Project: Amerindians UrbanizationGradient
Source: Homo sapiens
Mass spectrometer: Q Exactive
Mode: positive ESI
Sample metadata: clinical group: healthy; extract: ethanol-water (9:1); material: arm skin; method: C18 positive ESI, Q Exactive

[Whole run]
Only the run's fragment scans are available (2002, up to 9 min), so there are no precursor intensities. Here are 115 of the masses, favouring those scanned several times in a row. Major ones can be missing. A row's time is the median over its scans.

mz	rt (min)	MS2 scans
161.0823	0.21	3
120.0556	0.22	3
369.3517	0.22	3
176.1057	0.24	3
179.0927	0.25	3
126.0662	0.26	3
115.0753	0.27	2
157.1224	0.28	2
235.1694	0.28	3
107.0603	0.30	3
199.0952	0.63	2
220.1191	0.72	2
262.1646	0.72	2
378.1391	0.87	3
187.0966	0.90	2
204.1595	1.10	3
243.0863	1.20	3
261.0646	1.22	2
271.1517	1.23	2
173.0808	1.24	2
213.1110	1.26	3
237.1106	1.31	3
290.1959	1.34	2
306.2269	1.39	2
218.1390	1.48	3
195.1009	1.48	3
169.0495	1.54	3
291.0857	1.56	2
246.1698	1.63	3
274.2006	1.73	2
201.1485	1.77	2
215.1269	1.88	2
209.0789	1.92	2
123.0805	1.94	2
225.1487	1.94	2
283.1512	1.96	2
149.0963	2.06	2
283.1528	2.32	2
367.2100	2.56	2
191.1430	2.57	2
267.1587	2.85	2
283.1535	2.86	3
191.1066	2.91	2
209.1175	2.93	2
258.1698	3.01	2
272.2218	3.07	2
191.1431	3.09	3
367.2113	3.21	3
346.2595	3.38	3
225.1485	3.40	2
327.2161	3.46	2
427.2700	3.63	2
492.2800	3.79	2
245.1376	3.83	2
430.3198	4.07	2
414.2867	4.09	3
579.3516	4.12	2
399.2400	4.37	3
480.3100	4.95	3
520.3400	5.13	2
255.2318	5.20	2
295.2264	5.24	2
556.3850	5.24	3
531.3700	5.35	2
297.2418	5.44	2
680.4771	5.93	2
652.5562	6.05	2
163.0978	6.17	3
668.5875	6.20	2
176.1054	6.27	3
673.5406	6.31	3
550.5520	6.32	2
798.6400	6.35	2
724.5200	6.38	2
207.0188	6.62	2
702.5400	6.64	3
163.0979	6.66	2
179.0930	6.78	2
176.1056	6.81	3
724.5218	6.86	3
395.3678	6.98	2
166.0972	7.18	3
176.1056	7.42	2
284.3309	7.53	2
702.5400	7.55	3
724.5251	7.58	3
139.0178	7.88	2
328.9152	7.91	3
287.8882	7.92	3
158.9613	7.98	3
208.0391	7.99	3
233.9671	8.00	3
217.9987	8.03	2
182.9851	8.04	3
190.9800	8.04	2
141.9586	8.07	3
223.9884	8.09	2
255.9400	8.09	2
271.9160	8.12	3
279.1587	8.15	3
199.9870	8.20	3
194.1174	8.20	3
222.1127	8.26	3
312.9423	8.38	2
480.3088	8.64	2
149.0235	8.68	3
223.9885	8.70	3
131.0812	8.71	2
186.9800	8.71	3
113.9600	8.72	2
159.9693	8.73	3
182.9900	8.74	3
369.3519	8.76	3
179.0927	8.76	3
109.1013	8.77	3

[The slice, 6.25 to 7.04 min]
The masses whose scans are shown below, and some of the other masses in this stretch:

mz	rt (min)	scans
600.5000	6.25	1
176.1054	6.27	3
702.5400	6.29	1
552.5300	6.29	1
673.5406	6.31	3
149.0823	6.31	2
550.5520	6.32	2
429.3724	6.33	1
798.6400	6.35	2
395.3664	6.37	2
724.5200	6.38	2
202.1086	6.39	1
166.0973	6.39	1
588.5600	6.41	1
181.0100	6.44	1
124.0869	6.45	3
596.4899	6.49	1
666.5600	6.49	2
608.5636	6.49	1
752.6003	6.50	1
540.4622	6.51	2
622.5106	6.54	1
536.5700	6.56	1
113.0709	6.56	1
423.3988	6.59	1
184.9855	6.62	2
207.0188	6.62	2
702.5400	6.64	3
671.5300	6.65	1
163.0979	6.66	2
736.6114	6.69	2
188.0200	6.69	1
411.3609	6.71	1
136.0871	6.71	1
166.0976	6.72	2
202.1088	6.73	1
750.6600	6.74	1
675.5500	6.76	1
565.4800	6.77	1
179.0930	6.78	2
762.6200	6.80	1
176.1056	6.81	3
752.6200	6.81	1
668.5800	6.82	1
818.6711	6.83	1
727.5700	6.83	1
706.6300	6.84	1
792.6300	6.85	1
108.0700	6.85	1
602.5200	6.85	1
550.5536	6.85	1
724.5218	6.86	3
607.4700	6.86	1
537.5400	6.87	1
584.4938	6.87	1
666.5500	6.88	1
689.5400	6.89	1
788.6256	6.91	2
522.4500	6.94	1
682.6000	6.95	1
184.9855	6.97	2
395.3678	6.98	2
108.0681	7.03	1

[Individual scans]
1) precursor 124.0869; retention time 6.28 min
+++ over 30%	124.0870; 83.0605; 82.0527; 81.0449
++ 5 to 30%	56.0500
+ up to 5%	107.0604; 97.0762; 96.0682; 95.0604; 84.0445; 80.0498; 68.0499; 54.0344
The ion is C6H10N3+. Estimated probability 1.00.
Fragment ions:
- 54.0344 = C3H4N+ (loss of C3H6N2)
- 56.0500 = C3H6N+ (loss of C3H4N2)
- 68.0499 = C4H6N+ (loss of C2H4N2)
- 81.0449 = C4H5N2+ (loss of C2H5N)
- 83.0605 = C4H7N2+ (loss of C2H3N)
- 95.0604 = C5H7N2+ (loss of CH3N)
- 97.0762 = C5H9N2+ (loss of HCN)
- 107.0604 = C6H7N2+ (loss of NH3)
- 124.0870 = C6H10N3+ precursor

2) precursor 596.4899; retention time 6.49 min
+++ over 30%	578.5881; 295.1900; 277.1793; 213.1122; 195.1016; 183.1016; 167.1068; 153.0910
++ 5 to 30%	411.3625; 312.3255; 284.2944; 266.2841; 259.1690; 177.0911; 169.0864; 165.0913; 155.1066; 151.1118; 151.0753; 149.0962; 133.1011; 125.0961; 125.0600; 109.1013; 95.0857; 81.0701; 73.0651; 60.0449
The ion is C35H66NO6+. Estimated probability 0.98.
Fragment ions:
- 73.0651 = C4H9O+
- 81.0701 = C6H9+
- 95.0857 = C7H11+
- 109.1013 = C8H13+
- 125.0600 = C7H9O2+
- 149.0962 = C10H13O+
- 151.0753 = C9H11O2+
- 151.1118 = C10H15O+
- 153.0910 = C9H13O2+
- 155.1066 = C9H15O2+
- 165.0913 = C10H13O2+
- 167.1068 = C10H15O2+
- 169.0864 = C9H13O3+
- 177.0911 = C11H13O2+
- 183.1016 = C10H15O3+
- 195.1016 = C11H15O3+
- 213.1122 = C11H17O4+
- 259.1690 = C17H23O2+
- 266.2841 = C18H36N+
- 277.1793 = C17H25O3+
- 284.2944 = C18H38NO+
- 295.1900 = C17H27O4+
- 312.3255 = C20H42NO+

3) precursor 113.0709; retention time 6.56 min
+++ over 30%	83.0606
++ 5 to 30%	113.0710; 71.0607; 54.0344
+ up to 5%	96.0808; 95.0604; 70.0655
The ion is C5H9N2O+. Estimated probability 1.00.
Candidates for C5H8N2O [M+H]+, with the chance of each:
- 2H-pyrimidin-1-ylmethanol, OCN1C=CC=NC1: 24%
- N#CCCN1COC1 (in silico): 3%
- other: 73%
Fragment ions:
- 54.0344 = C3H4N+ (loss of C2H5NO)
- 71.0607 = C3H7N2+ (loss of C2H2O)
- 83.0606 = C4H7N2+ (loss of CH2O)
- 113.0710 = C5H9N2O+ precursor

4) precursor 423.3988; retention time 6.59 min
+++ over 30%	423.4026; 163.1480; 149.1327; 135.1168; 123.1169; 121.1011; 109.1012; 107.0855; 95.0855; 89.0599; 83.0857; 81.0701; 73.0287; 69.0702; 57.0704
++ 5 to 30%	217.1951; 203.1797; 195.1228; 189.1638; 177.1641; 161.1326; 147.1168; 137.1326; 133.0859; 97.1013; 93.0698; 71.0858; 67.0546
The ion is C31H51+. Estimated probability 0.92.
Fragment ions:
- 57.0704 = C4H9+
- 67.0546 = C5H7+
- 69.0702 = C5H9+
- 71.0858 = C5H11+
- 81.0701 = C6H9+
- 83.0857 = C6H11+
- 93.0698 = C7H9+
- 95.0855 = C7H11+
- 97.1013 = C7H13+
- 107.0855 = C8H11+
- 109.1012 = C8H13+
- 123.1169 = C9H15+
- 135.1168 = C10H15+
- 137.1326 = C10H17+
- 147.1168 = C11H15+
- 149.1327 = C11H17+
- 161.1326 = C12H17+
- 163.1480 = C12H19+
- 177.1641 = C13H21+
- 189.1638 = C14H21+
- 203.1797 = C15H23+
- 217.1951 = C16H25+
- 423.4026 = C31H51+ precursor

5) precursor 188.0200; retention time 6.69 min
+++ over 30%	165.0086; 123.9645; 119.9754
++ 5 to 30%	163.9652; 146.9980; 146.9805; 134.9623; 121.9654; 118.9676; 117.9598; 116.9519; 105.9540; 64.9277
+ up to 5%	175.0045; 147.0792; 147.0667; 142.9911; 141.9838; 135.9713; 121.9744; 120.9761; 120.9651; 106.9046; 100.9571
Reads as inorganic or metal-containing ion. Estimated probability 0.80.

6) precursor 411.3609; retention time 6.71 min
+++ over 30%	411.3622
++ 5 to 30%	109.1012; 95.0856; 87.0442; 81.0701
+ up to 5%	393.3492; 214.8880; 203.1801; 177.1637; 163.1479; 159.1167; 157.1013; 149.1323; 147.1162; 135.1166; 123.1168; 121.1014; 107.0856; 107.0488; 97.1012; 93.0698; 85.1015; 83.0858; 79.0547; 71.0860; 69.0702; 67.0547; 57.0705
The ion is C29H47O+. Estimated probability 1.00. Class: Steroids and steroid derivatives.
Fragment ions:
- 57.0705 = C4H9+
- 67.0547 = C5H7+
- 69.0702 = C5H9+
- 71.0860 = C5H11+
- 79.0547 = C6H7+
- 81.0701 = C6H9+
- 83.0858 = C6H11+
- 85.1015 = C6H13+
- 93.0698 = C7H9+
- 95.0856 = C7H11+
- 97.1012 = C7H13+
- 107.0488 = C7H7O+
- 107.0856 = C8H11+
- 109.1012 = C8H13+
- 123.1168 = C9H15+
- 135.1166 = C10H15+
- 147.1162 = C11H15+
- 149.1323 = C11H17+
- 157.1013 = C12H13+
- 159.1167 = C12H15+
- 163.1479 = C12H19+
- 177.1637 = C13H21+
- 203.1801 = C15H23+
- 411.3622 = C29H47O+ precursor

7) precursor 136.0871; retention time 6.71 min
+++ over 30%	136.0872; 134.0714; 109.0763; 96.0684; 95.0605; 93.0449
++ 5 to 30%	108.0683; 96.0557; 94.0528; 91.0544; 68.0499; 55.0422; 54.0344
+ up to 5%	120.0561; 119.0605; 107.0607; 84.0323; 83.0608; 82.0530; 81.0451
The ion is C7H10N3+. Estimated probability 1.00.
Fragment ions:
- 54.0344 = C3H4N+ (loss of C4H6N2)
- 68.0499 = C4H6N+ (loss of C3H4N2)
- 93.0449 = C5H5N2+ (loss of C2H5N)
- 94.0528 = C5H6N2+•
- 95.0605 = C5H7N2+ (loss of C2H3N)
- 107.0607 = C6H7N2+ (loss of CH3N)
- 108.0683 = C6H8N2+•
- 109.0763 = C6H9N2+ (loss of HCN)
- 119.0605 = C7H7N2+ (loss of NH3)
- 120.0561 = C6H6N3+ (loss of CH4)
- 136.0872 = C7H10N3+ precursor

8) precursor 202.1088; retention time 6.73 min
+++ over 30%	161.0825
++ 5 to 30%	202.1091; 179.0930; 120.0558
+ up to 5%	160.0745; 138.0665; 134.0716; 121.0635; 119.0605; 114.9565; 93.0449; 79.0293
The ion is C10H12N5+. Estimated probability 1.00.
Fragment ions:
- 93.0449 = C5H5N2+
- 120.0558 = C6H6N3+ (loss of C4H6N2)
- 161.0825 = C8H9N4+ (loss of C2H3N)
- 202.1091 = C10H12N5+ precursor

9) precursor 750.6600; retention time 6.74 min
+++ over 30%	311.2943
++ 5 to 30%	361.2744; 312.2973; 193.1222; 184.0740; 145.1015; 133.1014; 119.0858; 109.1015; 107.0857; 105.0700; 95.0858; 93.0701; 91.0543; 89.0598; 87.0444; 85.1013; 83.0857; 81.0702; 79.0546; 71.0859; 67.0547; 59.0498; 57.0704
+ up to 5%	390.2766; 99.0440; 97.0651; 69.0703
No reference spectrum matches. Ranked ion formulas (unconfirmed): C46H88NO6+, score 0.82. The first would be C46H84O6 as [M+NH4]+. Assuming C46H88NO6+: peaks explained: 361.2744 C23H37O3+, 311.2943 C20H39O2+, 193.1222 C12H17O2+, 145.1015 C11H13+, 119.0858 C9H11+, 109.1015 C8H13+, 107.0857 C8H11+, 105.0700 C8H9+, 95.0858 C7H11+, 93.0701 C7H9+, 91.0543 C7H7+, 87.0444 C4H7O2+, 85.1013 C6H13+, 83.0857 C6H11+, 81.0702 C6H9+, 79.0546 C6H7+, 71.0859 C5H11+, 67.0547 C5H7+, 59.0498 C3H7O+, 57.0704 C4H9+.

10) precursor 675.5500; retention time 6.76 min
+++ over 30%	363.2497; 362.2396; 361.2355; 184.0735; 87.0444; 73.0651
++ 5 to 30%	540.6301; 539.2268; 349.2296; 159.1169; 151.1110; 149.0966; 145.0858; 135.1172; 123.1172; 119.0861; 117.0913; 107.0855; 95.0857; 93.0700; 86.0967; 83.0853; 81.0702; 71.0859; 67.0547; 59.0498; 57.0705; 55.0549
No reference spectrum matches. Formula: undetermined. Low-mass fragments fit 159.1169 C12H15+, 149.0966 C10H13O+, 135.1172 C10H15+, 123.1172 C9H15+, 119.0861 C9H11+, 117.0913 C6H13O2+, 107.0855 C8H11+, 95.0857 C7H11+, 93.0700 C7H9+, 87.0444 C4H7O2+, 86.0967 C5H12N+, 83.0853 C6H11+, 81.0702 C6H9+, 73.0651 C4H9O+, 71.0859 C5H11+, 67.0547 C5H7+, 59.0498 C3H7O+, 57.0705 C4H9+, 55.0549 C4H7+.

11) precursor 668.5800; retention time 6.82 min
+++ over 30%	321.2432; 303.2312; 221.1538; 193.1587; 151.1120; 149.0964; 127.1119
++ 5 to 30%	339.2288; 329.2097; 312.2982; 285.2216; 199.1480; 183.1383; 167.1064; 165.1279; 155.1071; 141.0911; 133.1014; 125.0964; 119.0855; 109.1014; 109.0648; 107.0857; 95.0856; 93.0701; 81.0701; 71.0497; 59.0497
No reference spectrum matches. Ranked ion formulas (unconfirmed): C40H78NO6+, score 0.36. Low-mass fragments fit 165.1279 C11H17O+, 155.1071 C9H15O2+, 151.1120 C10H15O+, 149.0964 C10H13O+, 127.1119 C8H15O+, 119.0855 C9H11+, 109.1014 C8H13+, 107.0857 C8H11+, 95.0856 C7H11+, 93.0701 C7H9+, 81.0701 C6H9+, 71.0497 C4H7O+, 59.0497 C3H7O+.

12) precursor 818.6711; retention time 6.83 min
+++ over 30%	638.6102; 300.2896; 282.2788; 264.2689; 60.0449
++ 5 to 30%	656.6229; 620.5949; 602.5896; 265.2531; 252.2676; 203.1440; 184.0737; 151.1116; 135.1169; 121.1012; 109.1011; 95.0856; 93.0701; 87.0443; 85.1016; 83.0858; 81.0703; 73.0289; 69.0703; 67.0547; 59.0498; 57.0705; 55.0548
C46H92NO10+; most likely C46H91NO10 as [M+H]+. No structure assigned. Estimated probability 0.94.
Fragment ions:
- 55.0548 = C4H7+
- 57.0705 = C4H9+
- 59.0498 = C3H7O+
- 60.0449 = C2H6NO+
- 67.0547 = C5H7+
- 69.0703 = C5H9+
- 73.0289 = C3H5O2+
- 81.0703 = C6H9+
- 83.0858 = C6H11+
- 85.1016 = C6H13+
- 87.0443 = C4H7O2+
- 93.0701 = C7H9+
- 95.0856 = C7H11+
- 109.1011 = C8H13+
- 135.1169 = C10H15+
- 151.1116 = C10H15O+
- 203.1440 = C14H19O+
- 252.2676 = C17H34N+
- 264.2689 = C18H34N+
- 265.2531 = C18H33O+
- 282.2788 = C18H36NO+
- 300.2896 = C18H38NO2+
- 620.5949 = C40H78NO3+
- 638.6102 = C40H80NO4+
- 656.6229 = C40H82NO5+

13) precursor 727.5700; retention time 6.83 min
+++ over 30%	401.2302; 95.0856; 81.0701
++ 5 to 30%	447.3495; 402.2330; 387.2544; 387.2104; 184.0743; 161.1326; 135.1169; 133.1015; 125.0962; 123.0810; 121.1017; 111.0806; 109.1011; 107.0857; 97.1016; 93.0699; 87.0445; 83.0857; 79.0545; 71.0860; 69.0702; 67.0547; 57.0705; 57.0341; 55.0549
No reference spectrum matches. Formula: undetermined. Low-mass fragments fit 161.1326 C12H17+, 135.1169 C10H15+, 111.0806 C7H11O+, 109.1011 C8H13+, 107.0857 C8H11+, 97.1016 C7H13+, 95.0856 C7H11+, 93.0699 C7H9+, 87.0445 C4H7O2+, 83.0857 C6H11+, 81.0701 C6H9+, 79.0545 C6H7+, 71.0860 C5H11+, 69.0702 C5H9+, 67.0547 C5H7+, 57.0705 C4H9+, 57.0341 C3H5O+, 55.0549 C4H7+.

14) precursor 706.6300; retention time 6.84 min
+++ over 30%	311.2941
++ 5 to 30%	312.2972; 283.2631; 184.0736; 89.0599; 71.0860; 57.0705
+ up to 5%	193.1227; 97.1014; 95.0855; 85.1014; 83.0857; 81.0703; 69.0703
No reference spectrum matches. Formula: undetermined. Low-mass fragments fit 89.0599 C4H9O2+, 71.0860 C5H11+, 57.0705 C4H9+.

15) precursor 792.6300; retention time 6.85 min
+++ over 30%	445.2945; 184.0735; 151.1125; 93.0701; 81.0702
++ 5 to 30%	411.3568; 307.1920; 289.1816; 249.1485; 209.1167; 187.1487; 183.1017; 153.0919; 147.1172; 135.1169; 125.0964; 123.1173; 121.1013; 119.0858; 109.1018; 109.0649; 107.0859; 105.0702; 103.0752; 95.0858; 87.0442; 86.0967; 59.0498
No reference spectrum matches. Formula: undetermined. Low-mass fragments fit 153.0919 C9H13O2+, 151.1125 C10H15O+, 147.1172 C11H15+, 135.1169 C10H15+, 123.1173 C9H15+, 119.0858 C9H11+, 109.1018 C8H13+, 109.0649 C7H9O+, 107.0859 C8H11+, 105.0702 C8H9+, 95.0858 C7H11+, 93.0701 C7H9+, 87.0442 C4H7O2+, 86.0967 C5H12N+, 81.0702 C6H9+, 59.0498 C3H7O+.

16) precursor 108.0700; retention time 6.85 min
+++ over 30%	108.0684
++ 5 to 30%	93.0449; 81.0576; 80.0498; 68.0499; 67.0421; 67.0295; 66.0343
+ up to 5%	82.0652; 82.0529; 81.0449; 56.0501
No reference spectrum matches. Formula: undetermined. Low-mass fragments fit 93.0449 C5H5N2+, 81.0449 C4H5N2+, 80.0498 C5H6N+, 68.0499 C4H6N+, 67.0295 C3H3N2+, 66.0343 C4H4N+.

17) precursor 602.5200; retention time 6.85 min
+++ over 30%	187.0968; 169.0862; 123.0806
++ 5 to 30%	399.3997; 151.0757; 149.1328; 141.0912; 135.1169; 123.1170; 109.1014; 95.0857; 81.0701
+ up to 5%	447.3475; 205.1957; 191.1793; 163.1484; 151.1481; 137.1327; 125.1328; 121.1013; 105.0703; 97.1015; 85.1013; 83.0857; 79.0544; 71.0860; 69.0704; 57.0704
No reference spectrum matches. Formula: undetermined. Low-mass fragments fit 149.1328 C11H17+, 141.0912 C8H13O2+, 135.1169 C10H15+, 123.1170 C9H15+, 109.1014 C8H13+, 95.0857 C7H11+, 81.0701 C6H9+.

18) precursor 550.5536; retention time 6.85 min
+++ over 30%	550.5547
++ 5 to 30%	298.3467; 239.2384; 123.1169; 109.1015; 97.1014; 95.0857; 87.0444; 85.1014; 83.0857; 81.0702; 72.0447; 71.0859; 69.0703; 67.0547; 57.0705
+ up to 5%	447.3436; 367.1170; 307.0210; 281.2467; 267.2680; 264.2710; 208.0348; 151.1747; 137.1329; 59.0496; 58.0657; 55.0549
C36H72NO2+; most likely C36H71NO2 as [M+H]+. No structure assigned. Estimated probability 0.74.
Fragment ions:
- 55.0549 = C4H7+
- 57.0705 = C4H9+
- 58.0657 = C3H8N+
- 59.0496 = C3H7O+
- 67.0547 = C5H7+
- 69.0703 = C5H9+
- 71.0859 = C5H11+
- 72.0447 = C3H6NO+
- 81.0702 = C6H9+
- 83.0857 = C6H11+
- 85.1014 = C6H13+
- 87.0444 = C4H7O2+
- 95.0857 = C7H11+
- 97.1014 = C7H13+
- 109.1015 = C8H13+
- 123.1169 = C9H15+
- 137.1329 = C10H17+
- 239.2384 = C16H31O+
- 267.2680 = C18H35O+
- 281.2467 = C18H33O2+
- 298.3467 = C20H44N+
- 550.5547 = C36H72NO2+ precursor

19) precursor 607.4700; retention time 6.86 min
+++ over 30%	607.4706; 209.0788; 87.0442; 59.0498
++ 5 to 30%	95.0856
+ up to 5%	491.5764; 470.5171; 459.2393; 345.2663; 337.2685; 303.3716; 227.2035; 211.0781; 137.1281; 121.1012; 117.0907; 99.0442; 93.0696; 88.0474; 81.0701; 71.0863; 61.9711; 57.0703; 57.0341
Best ion formula, uncertain: C35H68KO5+. This ion alone may not settle the call. Estimated probability 0.69.
Fragment ions:
- 57.0703 = C4H9+
- 59.0498 = C3H7O+
- 81.0701 = C6H9+
- 87.0442 = C4H7O2+
- 95.0856 = C7H11+
- 99.0442 = C5H7O2+
- 117.0907 = C6H13O2+
- 607.4706 = C35H68KO5+ precursor

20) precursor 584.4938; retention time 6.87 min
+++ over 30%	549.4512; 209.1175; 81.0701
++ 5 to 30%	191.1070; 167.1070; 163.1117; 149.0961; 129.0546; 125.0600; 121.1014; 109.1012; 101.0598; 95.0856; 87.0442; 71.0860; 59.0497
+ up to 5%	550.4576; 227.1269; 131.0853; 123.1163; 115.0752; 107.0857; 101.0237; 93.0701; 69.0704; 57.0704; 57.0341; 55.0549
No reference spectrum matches. Formula: undetermined. Low-mass fragments fit 125.0600 C7H9O2+, 109.1012 C8H13+, 101.0598 C5H9O2+, 95.0856 C7H11+, 87.0442 C4H7O2+, 81.0701 C6H9+, 71.0860 C5H11+, 59.0497 C3H7O+.

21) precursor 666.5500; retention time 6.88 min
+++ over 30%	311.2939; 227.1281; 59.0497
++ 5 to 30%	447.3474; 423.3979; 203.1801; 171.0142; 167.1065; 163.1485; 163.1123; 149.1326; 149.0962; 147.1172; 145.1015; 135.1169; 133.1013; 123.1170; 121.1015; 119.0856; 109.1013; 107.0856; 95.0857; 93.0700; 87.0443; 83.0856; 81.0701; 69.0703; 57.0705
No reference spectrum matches. Ranked ion formulas (unconfirmed): C36H76NO9+, score 0.48. Low-mass fragments fit 163.1485 C12H19+, 163.1123 C11H15O+, 149.1326 C11H17+, 149.0962 C10H13O+, 147.1172 C11H15+, 145.1015 C11H13+, 135.1169 C10H15+, 123.1170 C9H15+, 119.0856 C9H11+, 109.1013 C8H13+, 107.0856 C8H11+, 95.0857 C7H11+, 93.0700 C7H9+, 87.0443 C4H7O2+, 83.0856 C6H11+, 81.0701 C6H9+, 69.0703 C5H9+, 59.0497 C3H7O+, 57.0705 C4H9+.

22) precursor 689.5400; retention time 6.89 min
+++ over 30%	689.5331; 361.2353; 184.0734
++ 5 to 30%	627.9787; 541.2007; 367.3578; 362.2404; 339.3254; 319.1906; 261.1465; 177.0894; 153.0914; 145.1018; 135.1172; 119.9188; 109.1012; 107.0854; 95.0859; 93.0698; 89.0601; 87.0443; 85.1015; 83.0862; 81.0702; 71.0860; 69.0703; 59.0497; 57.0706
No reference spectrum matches. Formula: undetermined. Low-mass fragments fit 145.1018 C11H13+, 135.1172 C10H15+, 109.1012 C8H13+, 107.0854 C8H11+, 95.0859 C7H11+, 93.0698 C7H9+, 89.0601 C4H9O2+, 87.0443 C4H7O2+, 85.1015 C6H13+, 83.0862 C6H11+, 81.0702 C6H9+, 71.0860 C5H11+, 69.0703 C5H9+, 59.0497 C3H7O+, 57.0706 C4H9+.

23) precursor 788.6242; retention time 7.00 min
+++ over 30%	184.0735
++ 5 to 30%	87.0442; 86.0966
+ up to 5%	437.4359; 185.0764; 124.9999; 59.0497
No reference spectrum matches. Formula: undetermined. Low-mass fragments fit 87.0442 C4H7O2+, 86.0966 C5H12N+.

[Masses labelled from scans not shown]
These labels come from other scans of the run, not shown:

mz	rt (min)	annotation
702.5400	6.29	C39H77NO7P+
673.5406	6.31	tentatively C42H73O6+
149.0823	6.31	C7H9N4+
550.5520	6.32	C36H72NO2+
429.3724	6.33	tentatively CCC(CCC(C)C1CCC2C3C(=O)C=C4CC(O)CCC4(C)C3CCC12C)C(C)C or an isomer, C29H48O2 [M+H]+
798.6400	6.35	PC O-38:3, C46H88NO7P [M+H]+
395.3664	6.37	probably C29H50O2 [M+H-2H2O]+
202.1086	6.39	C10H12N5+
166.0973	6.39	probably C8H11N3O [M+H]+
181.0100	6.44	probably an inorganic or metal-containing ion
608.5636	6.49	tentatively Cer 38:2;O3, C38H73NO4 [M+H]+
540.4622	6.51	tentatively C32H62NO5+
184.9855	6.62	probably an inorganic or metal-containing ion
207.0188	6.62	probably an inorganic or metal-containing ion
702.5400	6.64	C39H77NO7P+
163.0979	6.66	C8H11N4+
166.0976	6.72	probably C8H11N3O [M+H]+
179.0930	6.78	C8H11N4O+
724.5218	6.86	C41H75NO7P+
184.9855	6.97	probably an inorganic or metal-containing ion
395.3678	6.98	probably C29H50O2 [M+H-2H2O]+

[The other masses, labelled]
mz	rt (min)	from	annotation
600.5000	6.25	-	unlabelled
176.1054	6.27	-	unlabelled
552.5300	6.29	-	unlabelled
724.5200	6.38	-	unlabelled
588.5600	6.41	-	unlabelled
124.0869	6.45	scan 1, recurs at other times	C6H10N3+ (perhaps background, or a peak's tail)
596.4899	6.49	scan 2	C35H66NO6+
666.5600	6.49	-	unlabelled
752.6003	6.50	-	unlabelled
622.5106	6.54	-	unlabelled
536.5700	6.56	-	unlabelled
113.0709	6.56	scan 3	C5H9N2O+
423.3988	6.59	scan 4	C31H51+
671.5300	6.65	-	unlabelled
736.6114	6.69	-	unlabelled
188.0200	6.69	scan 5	probably an inorganic or metal-containing ion
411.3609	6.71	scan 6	C29H47O+
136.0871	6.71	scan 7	C7H10N3+
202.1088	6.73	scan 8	C10H12N5+
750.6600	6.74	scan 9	unlabelled
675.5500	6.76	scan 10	unlabelled
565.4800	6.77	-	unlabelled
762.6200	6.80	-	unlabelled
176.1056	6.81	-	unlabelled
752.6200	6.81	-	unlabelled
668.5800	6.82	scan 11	unlabelled
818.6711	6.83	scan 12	probably C46H91NO10 [M+H]+
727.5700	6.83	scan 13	unlabelled
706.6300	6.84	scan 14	unlabelled
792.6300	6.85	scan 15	unlabelled
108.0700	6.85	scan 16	unlabelled
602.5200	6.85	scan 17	unlabelled
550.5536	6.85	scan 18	probably C36H71NO2 [M+H]+
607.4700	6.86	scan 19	tentatively C35H68KO5+
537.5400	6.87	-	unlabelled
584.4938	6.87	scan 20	unlabelled
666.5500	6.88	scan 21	unlabelled
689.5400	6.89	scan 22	unlabelled
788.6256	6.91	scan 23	unlabelled
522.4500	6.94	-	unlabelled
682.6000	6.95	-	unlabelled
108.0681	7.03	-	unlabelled